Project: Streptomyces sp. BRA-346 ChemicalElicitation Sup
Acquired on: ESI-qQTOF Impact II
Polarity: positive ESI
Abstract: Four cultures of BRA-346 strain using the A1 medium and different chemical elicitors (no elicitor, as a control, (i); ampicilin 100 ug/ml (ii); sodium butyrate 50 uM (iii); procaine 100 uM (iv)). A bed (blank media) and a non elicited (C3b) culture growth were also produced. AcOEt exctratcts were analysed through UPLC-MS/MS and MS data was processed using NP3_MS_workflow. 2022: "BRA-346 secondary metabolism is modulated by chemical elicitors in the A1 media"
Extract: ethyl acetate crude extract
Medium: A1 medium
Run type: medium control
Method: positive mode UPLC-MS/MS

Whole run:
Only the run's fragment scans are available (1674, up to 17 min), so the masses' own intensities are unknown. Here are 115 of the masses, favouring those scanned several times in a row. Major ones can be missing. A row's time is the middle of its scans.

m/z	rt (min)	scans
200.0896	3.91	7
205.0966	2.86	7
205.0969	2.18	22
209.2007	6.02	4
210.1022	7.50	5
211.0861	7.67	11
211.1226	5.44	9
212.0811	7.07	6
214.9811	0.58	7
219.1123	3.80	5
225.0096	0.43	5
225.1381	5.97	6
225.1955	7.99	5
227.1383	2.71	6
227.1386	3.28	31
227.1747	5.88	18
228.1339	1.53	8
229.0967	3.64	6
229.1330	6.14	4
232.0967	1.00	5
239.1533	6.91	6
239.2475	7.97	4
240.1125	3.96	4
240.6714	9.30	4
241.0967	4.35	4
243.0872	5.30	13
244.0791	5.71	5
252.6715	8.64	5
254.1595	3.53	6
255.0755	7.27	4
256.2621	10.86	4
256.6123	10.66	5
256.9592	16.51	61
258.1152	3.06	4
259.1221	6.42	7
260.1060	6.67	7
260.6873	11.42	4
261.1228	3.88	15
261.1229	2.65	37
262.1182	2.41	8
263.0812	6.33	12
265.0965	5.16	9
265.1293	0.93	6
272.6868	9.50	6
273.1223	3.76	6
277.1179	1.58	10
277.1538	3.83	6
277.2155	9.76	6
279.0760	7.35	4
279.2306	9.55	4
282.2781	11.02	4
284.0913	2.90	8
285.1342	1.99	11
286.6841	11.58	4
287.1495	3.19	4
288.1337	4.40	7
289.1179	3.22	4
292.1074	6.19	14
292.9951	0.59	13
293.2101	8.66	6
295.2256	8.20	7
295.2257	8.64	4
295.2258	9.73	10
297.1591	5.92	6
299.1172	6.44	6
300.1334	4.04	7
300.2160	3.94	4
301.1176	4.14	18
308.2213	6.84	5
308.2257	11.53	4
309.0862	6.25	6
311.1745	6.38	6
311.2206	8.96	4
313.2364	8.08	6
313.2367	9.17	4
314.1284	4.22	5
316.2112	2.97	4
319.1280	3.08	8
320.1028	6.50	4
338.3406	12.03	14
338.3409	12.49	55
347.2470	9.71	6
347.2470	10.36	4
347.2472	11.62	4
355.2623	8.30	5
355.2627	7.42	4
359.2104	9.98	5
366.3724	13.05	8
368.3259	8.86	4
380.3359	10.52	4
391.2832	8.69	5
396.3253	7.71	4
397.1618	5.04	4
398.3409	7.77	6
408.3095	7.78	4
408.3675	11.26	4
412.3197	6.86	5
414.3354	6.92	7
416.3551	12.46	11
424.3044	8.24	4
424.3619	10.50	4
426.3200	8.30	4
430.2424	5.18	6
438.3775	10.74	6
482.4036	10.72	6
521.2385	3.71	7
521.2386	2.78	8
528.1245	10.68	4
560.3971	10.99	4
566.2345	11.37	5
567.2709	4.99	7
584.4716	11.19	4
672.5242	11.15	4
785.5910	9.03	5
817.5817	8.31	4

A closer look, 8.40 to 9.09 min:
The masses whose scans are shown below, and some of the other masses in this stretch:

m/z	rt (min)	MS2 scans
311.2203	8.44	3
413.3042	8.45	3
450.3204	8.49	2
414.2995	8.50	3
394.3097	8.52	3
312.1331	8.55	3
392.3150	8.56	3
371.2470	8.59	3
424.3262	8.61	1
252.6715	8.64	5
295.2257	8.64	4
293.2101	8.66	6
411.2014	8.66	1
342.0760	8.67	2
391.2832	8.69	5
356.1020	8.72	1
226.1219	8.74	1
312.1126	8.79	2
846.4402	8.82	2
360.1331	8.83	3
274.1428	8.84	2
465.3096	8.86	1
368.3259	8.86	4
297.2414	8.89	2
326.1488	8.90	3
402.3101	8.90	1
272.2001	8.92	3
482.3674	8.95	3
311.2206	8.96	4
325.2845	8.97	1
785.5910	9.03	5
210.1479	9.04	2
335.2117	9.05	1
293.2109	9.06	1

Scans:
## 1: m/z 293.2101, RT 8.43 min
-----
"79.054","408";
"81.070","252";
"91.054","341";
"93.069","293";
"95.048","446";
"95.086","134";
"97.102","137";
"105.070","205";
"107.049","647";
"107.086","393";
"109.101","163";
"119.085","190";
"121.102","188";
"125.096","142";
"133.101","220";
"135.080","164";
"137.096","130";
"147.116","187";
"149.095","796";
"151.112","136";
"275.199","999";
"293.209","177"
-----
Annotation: Ion formula C18H29O3+; adduct and structure open.
Peak assignments:
  293.209 C18H29O3+ precursor
  275.199 C18H27O2+ (loss of H2O)
  151.112 C10H15O+
  149.095 C10H13O+
  147.116 C11H15+
  137.096 C9H13O+
  135.080 C9H11O+
  133.101 C10H13+
  125.096 C8H13O+
  121.102 C9H13+
  119.085 C9H11+
  109.101 C8H13+
  107.086 C8H11+
  107.049 C7H7O+
  105.070 C8H9+
  95.086 C7H11+
  95.048 C6H7O+
  93.069 C7H9+
  91.054 C7H7+
  81.070 C6H9+
  79.054 C6H7+

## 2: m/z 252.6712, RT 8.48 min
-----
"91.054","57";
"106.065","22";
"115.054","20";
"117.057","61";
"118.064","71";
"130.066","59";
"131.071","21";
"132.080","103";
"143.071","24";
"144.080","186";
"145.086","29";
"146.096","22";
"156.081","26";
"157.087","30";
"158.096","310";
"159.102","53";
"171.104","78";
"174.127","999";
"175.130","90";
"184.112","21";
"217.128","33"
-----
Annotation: Not annotated.

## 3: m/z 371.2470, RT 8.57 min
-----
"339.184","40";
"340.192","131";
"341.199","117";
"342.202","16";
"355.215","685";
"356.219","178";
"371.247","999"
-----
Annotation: Ion formula C26H31N2+; adduct and structure open.
Peak assignments:
  371.247 C26H31N2+ precursor
  355.215 C25H27N2+ (loss of CH4)
  341.199 C24H25N2+ (loss of C2H6)

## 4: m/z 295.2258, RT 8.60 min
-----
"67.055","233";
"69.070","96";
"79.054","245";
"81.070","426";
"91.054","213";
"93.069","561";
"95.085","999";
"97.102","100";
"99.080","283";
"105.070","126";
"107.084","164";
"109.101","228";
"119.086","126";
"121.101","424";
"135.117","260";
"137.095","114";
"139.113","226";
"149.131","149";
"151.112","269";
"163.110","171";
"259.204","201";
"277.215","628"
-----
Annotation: Ion formula C18H31O3+; adduct and structure open.
Peak assignments:
  277.215 C18H29O2+ (loss of H2O)
  259.204 C18H27O+ (loss of 2 H2O)
  163.110 C11H15O+
  137.095 C9H13O+
  135.117 C10H15+
  121.101 C9H13+
  119.086 C9H11+
  109.101 C8H13+
  105.070 C8H9+
  99.080 C6H11O+
  97.102 C7H13+
  95.085 C7H11+
  93.069 C7H9+
  91.054 C7H7+
  81.070 C6H9+
  79.054 C6H7+
  69.070 C5H9+
  67.055 C5H7+

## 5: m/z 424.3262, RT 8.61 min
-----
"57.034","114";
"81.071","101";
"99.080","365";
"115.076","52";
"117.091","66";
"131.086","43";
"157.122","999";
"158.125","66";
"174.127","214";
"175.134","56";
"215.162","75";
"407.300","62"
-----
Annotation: Ion formula C21H46NO7+; adduct and structure open. Likely class: Organooxygen compounds.
Peak assignments:
  407.300 C21H43O7+ (loss of NH3)
  174.127 C12H16N+
  157.122 C9H17O2+
  131.086 C10H11+
  117.091 C6H13O2+
  115.076 C6H11O2+
  99.080 C6H11O+
  57.034 C3H5O+

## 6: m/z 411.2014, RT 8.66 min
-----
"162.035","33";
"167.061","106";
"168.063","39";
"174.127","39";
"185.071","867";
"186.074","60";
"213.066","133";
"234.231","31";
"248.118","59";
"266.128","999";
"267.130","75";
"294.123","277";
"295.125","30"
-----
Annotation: Likely CC(C)C(NC(=O)C(NC(=O)c1cc2c(cn1)[nH]c1ccccc12)C(C)C)C(=O)O or a close isomer (C22H26N4O4, [M+H]+). Likely class: Carboxylic acids and derivatives.
Peak assignments:
  294.123 C17H16N3O2+
  266.128 C16H16N3O+
  248.118 C16H14N3+
  213.066 C12H9N2O2+
  185.071 C11H9N2O+
  167.061 C11H7N2+

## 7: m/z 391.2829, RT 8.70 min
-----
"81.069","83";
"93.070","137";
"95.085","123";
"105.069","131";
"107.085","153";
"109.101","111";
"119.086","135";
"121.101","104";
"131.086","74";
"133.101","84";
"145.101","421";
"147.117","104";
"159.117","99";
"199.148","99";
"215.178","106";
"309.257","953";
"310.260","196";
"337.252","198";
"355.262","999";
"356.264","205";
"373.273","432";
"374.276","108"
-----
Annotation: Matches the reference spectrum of 12-Ketolithocholic acid. Formula C24H38O4, ion [M+H]+, structure CC(CCC(=O)O)C1CCC2C3CCC4CC(O)CCC4(C)C3CC(=O)C12C. (Lipids and lipid-like molecules / Steroids and steroid derivatives).
Peak assignments:
  373.273 C24H37O3+ (loss of H2O)
  355.262 C24H35O2+ (loss of 2 H2O)
  337.252 C24H33O+ (loss of 3 H2O)
  309.257 C23H33+
  215.178 C16H23+
  199.148 C15H19+
  147.117 C11H15+
  145.101 C11H13+
  133.101 C10H13+
  121.101 C9H13+
  119.086 C9H11+
  109.101 C8H13+
  107.085 C8H11+
  105.069 C8H9+
  95.085 C7H11+
  93.070 C7H9+
  81.069 C6H9+

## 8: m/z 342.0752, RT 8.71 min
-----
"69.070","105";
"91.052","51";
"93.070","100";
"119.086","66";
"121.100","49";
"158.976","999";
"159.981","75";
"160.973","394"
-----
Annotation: [M+H]+ of C15H17Cl2N3O2, probably Propiconazole, CCCC1COC(Cn2cncn2)(c2ccc(Cl)cc2Cl)O1. Likely class: Benzene and substituted derivatives.
Possible structures for C15H17Cl2N3O2 [M+H]+ (probability):
  Propiconazole, CCCC1COC(Cn2cncn2)(c2ccc(Cl)cc2Cl)O1: 88%
  something else: 12%
Peak assignments:
  158.976 C7H5Cl2+
  121.100 C9H13+
  119.086 C9H11+
  93.070 C7H9+
  69.070 C5H9+

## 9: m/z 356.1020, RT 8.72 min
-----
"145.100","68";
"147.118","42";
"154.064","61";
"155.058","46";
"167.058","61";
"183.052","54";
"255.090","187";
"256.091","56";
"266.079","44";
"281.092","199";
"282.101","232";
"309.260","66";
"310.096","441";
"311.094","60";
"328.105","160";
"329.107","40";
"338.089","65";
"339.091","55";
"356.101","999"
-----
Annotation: Likely formula C21H13N3O3 ([M+H]+, ion C21H14N3O3+).

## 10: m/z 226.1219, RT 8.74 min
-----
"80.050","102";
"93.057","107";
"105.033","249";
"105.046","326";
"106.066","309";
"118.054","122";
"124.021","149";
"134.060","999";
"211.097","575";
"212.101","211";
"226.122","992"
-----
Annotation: Likely formula C15H15NO ([M+H]+, ion C15H16NO+).

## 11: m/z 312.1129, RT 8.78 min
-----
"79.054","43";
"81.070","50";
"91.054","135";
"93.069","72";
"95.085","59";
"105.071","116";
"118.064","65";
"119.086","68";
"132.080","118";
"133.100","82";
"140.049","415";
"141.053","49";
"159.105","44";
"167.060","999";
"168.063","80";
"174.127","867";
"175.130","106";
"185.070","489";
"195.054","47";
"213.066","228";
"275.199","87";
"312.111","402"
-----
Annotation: Small ions: 174.127 C12H16N+, 133.100 C10H13+, 132.080 C9H10N+, 119.086 C9H11+, 118.064 C8H8N+, 95.085 C7H11+, 93.069 C7H9+, 91.054 C7H7+, 81.070 C6H9+.

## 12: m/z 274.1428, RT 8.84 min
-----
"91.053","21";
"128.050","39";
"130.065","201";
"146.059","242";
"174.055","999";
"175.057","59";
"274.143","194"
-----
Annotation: Likely formula C16H19NO3 ([M+H]+, ion C16H20NO3+).
Peak assignments:
  274.143 C16H20NO3+ precursor
  174.055 C10H8NO2+
  146.059 C9H8NO+
  130.065 C9H8N+

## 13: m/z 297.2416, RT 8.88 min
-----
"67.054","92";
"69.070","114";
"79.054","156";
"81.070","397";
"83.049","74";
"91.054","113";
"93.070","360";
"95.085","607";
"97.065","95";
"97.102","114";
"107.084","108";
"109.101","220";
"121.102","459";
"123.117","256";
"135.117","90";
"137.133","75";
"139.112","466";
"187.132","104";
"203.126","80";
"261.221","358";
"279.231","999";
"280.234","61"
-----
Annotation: Ion formula C18H33O3+; adduct and structure open.
Peak assignments:
  279.231 C18H31O2+ (loss of H2O)
  261.221 C18H29O+ (loss of 2 H2O)
  187.132 C10H19O3+
  139.112 C9H15O+
  135.117 C10H15+
  123.117 C9H15+
  121.102 C9H13+
  109.101 C8H13+
  97.102 C7H13+
  97.065 C6H9O+
  95.085 C7H11+
  93.070 C7H9+
  91.054 C7H7+
  83.049 C5H7O+
  81.070 C6H9+
  79.054 C6H7+
  69.070 C5H9+
  67.054 C5H7+

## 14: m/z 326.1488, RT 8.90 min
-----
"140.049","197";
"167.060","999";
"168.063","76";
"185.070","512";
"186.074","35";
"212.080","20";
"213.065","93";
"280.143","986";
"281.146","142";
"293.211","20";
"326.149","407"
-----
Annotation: Likely formula C18H19N3O3 ([M+H]+, ion C18H20N3O3+).
Possible structures for C18H19N3O3 [M+H]+ (probability):
  CCC(C)C(NC(=O)c1cc2c(cn1)[nH]c1ccccc12)C(=O)O: 12%
  CCC(C)C(NC(=O)c1nccc2c1[nH]c1ccccc12)C(=O)O (in silico): 9%
  CC(C)CC(NC(=O)c1cc2c(cn1)[nH]c1ccccc12)C(=O)O: 5%
  something else: 74%
Peak assignments:
  326.149 C18H20N3O3+ precursor
  280.143 C17H18N3O+ (loss of CH2O2)
  213.065 C12H9N2O2+
  185.070 C11H9N2O+
  167.060 C11H7N2+
  140.049 C10H6N+

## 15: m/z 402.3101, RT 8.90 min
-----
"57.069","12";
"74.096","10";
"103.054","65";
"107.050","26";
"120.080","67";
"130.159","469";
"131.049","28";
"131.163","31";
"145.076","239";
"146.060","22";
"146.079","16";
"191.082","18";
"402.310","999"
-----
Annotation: Tentative composition C24H40N3O2+.
Peak assignments:
  402.310 C24H40N3O2+ precursor
  146.060 C9H8NO+
  145.076 C9H9N2+
  131.049 C9H7O+
  130.159 C8H20N+
  120.080 C8H10N+
  103.054 C8H7+

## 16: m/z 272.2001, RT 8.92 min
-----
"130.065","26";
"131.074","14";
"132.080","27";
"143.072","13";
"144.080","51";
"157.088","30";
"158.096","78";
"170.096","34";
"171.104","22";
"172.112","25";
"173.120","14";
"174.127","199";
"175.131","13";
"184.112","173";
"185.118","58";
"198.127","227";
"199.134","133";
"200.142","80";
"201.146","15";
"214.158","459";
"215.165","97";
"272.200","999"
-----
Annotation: Tentative composition C18H26NO+. This scan alone may not settle the call.
Peak assignments:
  272.200 C18H26NO+ precursor
  214.158 C15H20N+ (loss of C3H6O)
  200.142 C14H18N+ (loss of C4H8O)
  199.134 C14H17N+•
  198.127 C14H16N+ (loss of C4H10O)
  184.112 C13H14N+ (loss of C5H12O)
  174.127 C12H16N+ (loss of C6H10O)
  172.112 C12H14N+
  170.096 C12H12N+
  158.096 C11H12N+
  144.080 C10H10N+
  132.080 C9H10N+
  130.065 C9H8N+

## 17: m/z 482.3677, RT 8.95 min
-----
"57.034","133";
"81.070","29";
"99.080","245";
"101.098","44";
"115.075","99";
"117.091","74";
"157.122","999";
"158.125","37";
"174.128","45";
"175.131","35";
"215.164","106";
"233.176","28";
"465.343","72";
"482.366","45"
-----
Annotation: Likely formula C24H48O8 ([M+NH4]+, ion C24H52NO8+). Likely class: Organooxygen compounds.
Possible structures for C24H48O8 [M+NH4]+ (probability):
  C=CCOCC(C)OCC(C)OCC(C)OCC(C)OCC(C)OCC(C)OCC(C)O (in silico): 18%
  C=CCOC(C)COC(C)COC(C)COC(C)COC(C)COC(C)COC(C)CO (in silico): 3%
  something else: 79%
Peak assignments:
  482.366 C24H52NO8+ precursor
  465.343 C24H49O8+ (loss of NH3)
  215.164 C12H23O3+
  174.128 C12H16N+
  157.122 C9H17O2+
  117.091 C6H13O2+
  115.075 C6H11O2+
  99.080 C6H11O+
  57.034 C3H5O+

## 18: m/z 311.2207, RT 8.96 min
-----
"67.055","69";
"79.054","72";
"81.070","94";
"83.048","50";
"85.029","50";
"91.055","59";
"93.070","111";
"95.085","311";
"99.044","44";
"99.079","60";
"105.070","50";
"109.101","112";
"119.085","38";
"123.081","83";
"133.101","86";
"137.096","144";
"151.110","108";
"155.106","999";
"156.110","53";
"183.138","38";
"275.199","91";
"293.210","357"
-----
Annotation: Ion formula C18H31O4+; adduct and structure open.
Peak assignments:
  293.210 C18H29O3+ (loss of H2O)
  275.199 C18H27O2+ (loss of 2 H2O)
  155.106 C9H15O2+
  137.096 C9H13O+
  133.101 C10H13+
  123.081 C8H11O+
  109.101 C8H13+
  105.070 C8H9+
  99.079 C6H11O+
  99.044 C5H7O2+
  95.085 C7H11+
  93.070 C7H9+
  91.055 C7H7+
  85.029 C4H5O2+
  83.048 C5H7O+
  81.070 C6H9+
  79.054 C6H7+
  67.055 C5H7+

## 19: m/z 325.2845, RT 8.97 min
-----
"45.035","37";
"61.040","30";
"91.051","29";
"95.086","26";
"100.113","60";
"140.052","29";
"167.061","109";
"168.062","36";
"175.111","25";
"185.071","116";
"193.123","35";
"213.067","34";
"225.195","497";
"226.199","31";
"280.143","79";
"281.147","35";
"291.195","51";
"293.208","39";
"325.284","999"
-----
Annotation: Tentative composition C19H37N2O2+.
Peak assignments:
  325.284 C19H37N2O2+ precursor
  225.195 C13H25N2O+
  175.111 C12H15O+
  100.113 C6H14N+
  95.086 C7H11+

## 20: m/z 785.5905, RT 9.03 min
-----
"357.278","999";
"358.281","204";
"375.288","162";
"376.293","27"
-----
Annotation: Ion formula C48H81O8+; adduct and structure open. Likely class: Steroids and steroid derivatives.
Peak assignments:
  375.288 C24H39O3+
  357.278 C24H37O2+

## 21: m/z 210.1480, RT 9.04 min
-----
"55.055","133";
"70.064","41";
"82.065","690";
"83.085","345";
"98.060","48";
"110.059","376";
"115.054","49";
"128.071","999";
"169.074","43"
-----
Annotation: Likely formula C12H19NO2 ([M+H]+, ion C12H20NO2+).
Peak assignments:
  128.071 C6H10NO2+ (loss of C6H10)
  115.054 C9H7+
  110.059 C6H8NO+
  98.060 C5H8NO+
  83.085 C6H11+
  82.065 C5H8N+
  55.055 C4H7+

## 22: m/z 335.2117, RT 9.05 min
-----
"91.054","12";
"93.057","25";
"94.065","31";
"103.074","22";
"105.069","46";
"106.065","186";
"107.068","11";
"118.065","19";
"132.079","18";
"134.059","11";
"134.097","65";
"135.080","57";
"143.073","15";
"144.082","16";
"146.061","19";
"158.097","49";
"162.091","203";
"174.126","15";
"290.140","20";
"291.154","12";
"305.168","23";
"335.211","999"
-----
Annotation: Tentative composition C22H27N2O+.
Peak assignments:
  335.211 C22H27N2O+ precursor
  174.126 C12H16N+
  162.091 C10H12NO+
  135.080 C9H11O+
  134.097 C9H12N+
  134.059 C8H8NO+
  118.065 C8H8N+
  106.065 C7H8N+
  105.069 C8H9+
  94.065 C6H8N+
  93.057 C6H7N+•
  91.054 C7H7+

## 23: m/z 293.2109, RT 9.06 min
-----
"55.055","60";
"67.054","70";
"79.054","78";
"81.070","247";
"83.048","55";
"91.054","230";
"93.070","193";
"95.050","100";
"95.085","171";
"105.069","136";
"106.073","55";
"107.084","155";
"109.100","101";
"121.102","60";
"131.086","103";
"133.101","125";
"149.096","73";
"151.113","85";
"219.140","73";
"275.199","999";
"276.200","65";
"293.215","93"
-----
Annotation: Ion formula C18H29O3+; adduct and structure open. Likely class: Fatty Acyls.
Peak assignments:
  275.199 C18H27O2+ (loss of H2O)
  149.096 C10H13O+
  133.101 C10H13+
  131.086 C10H11+
  109.100 C8H13+
  95.085 C7H11+
  93.070 C7H9+
  91.054 C7H7+
  83.048 C5H7O+
  81.070 C6H9+
  79.054 C6H7+
  67.054 C5H7+
  55.055 C4H7+

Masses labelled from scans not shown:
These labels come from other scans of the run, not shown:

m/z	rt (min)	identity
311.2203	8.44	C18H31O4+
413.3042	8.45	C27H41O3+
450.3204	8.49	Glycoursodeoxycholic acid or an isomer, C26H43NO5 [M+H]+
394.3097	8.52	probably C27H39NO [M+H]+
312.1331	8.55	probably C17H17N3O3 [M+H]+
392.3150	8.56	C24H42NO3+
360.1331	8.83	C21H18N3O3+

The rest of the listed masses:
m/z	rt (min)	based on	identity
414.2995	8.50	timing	probably [M+H-2H2O]+ of the molecule that gives 450.3204 (Glycoursodeoxycholic acid or an isomer)
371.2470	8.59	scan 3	C26H31N2+
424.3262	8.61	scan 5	C21H46NO7+
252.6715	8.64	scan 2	unlabelled
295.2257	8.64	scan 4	C18H31O3+
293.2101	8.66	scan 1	C18H29O3+
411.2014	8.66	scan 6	likely CC(C)C(NC(=O)C(NC(=O)c1cc2c(cn1)[nH]c1ccccc12)C(C)C)C(=O)O or an isomer, C22H26N4O4 [M+H]+
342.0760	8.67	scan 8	likely Propiconazole, C15H17Cl2N3O2 [M+H]+
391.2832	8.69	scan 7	putatively 12-Ketolithocholic acid, C24H38O4 [M+H]+
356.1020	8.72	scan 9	probably C21H13N3O3 [M+H]+
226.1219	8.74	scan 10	probably C15H15NO [M+H]+
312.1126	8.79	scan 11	unlabelled
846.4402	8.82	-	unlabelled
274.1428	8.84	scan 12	probably C16H19NO3 [M+H]+
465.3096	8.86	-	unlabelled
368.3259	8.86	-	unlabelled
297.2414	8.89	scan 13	C18H33O3+
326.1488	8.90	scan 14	probably C18H19N3O3 [M+H]+
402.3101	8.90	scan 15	tentatively C24H40N3O2+
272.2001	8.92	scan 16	tentatively C18H26NO+
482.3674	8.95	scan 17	probably C24H48O8 [M+NH4]+
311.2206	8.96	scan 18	C18H31O4+
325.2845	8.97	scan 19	tentatively C19H37N2O2+
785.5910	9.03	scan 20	C48H81O8+
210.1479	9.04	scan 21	probably C12H19NO2 [M+H]+
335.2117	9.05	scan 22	tentatively C22H27N2O+
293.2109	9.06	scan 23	C18H29O3+

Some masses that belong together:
- At 8.49 min, 2 masses probably come from one molecule, Glycoursodeoxycholic acid or an isomer (C26H43NO5): 450.3204 [M+H]+ and 414.2995 [M+H-2H2O]+.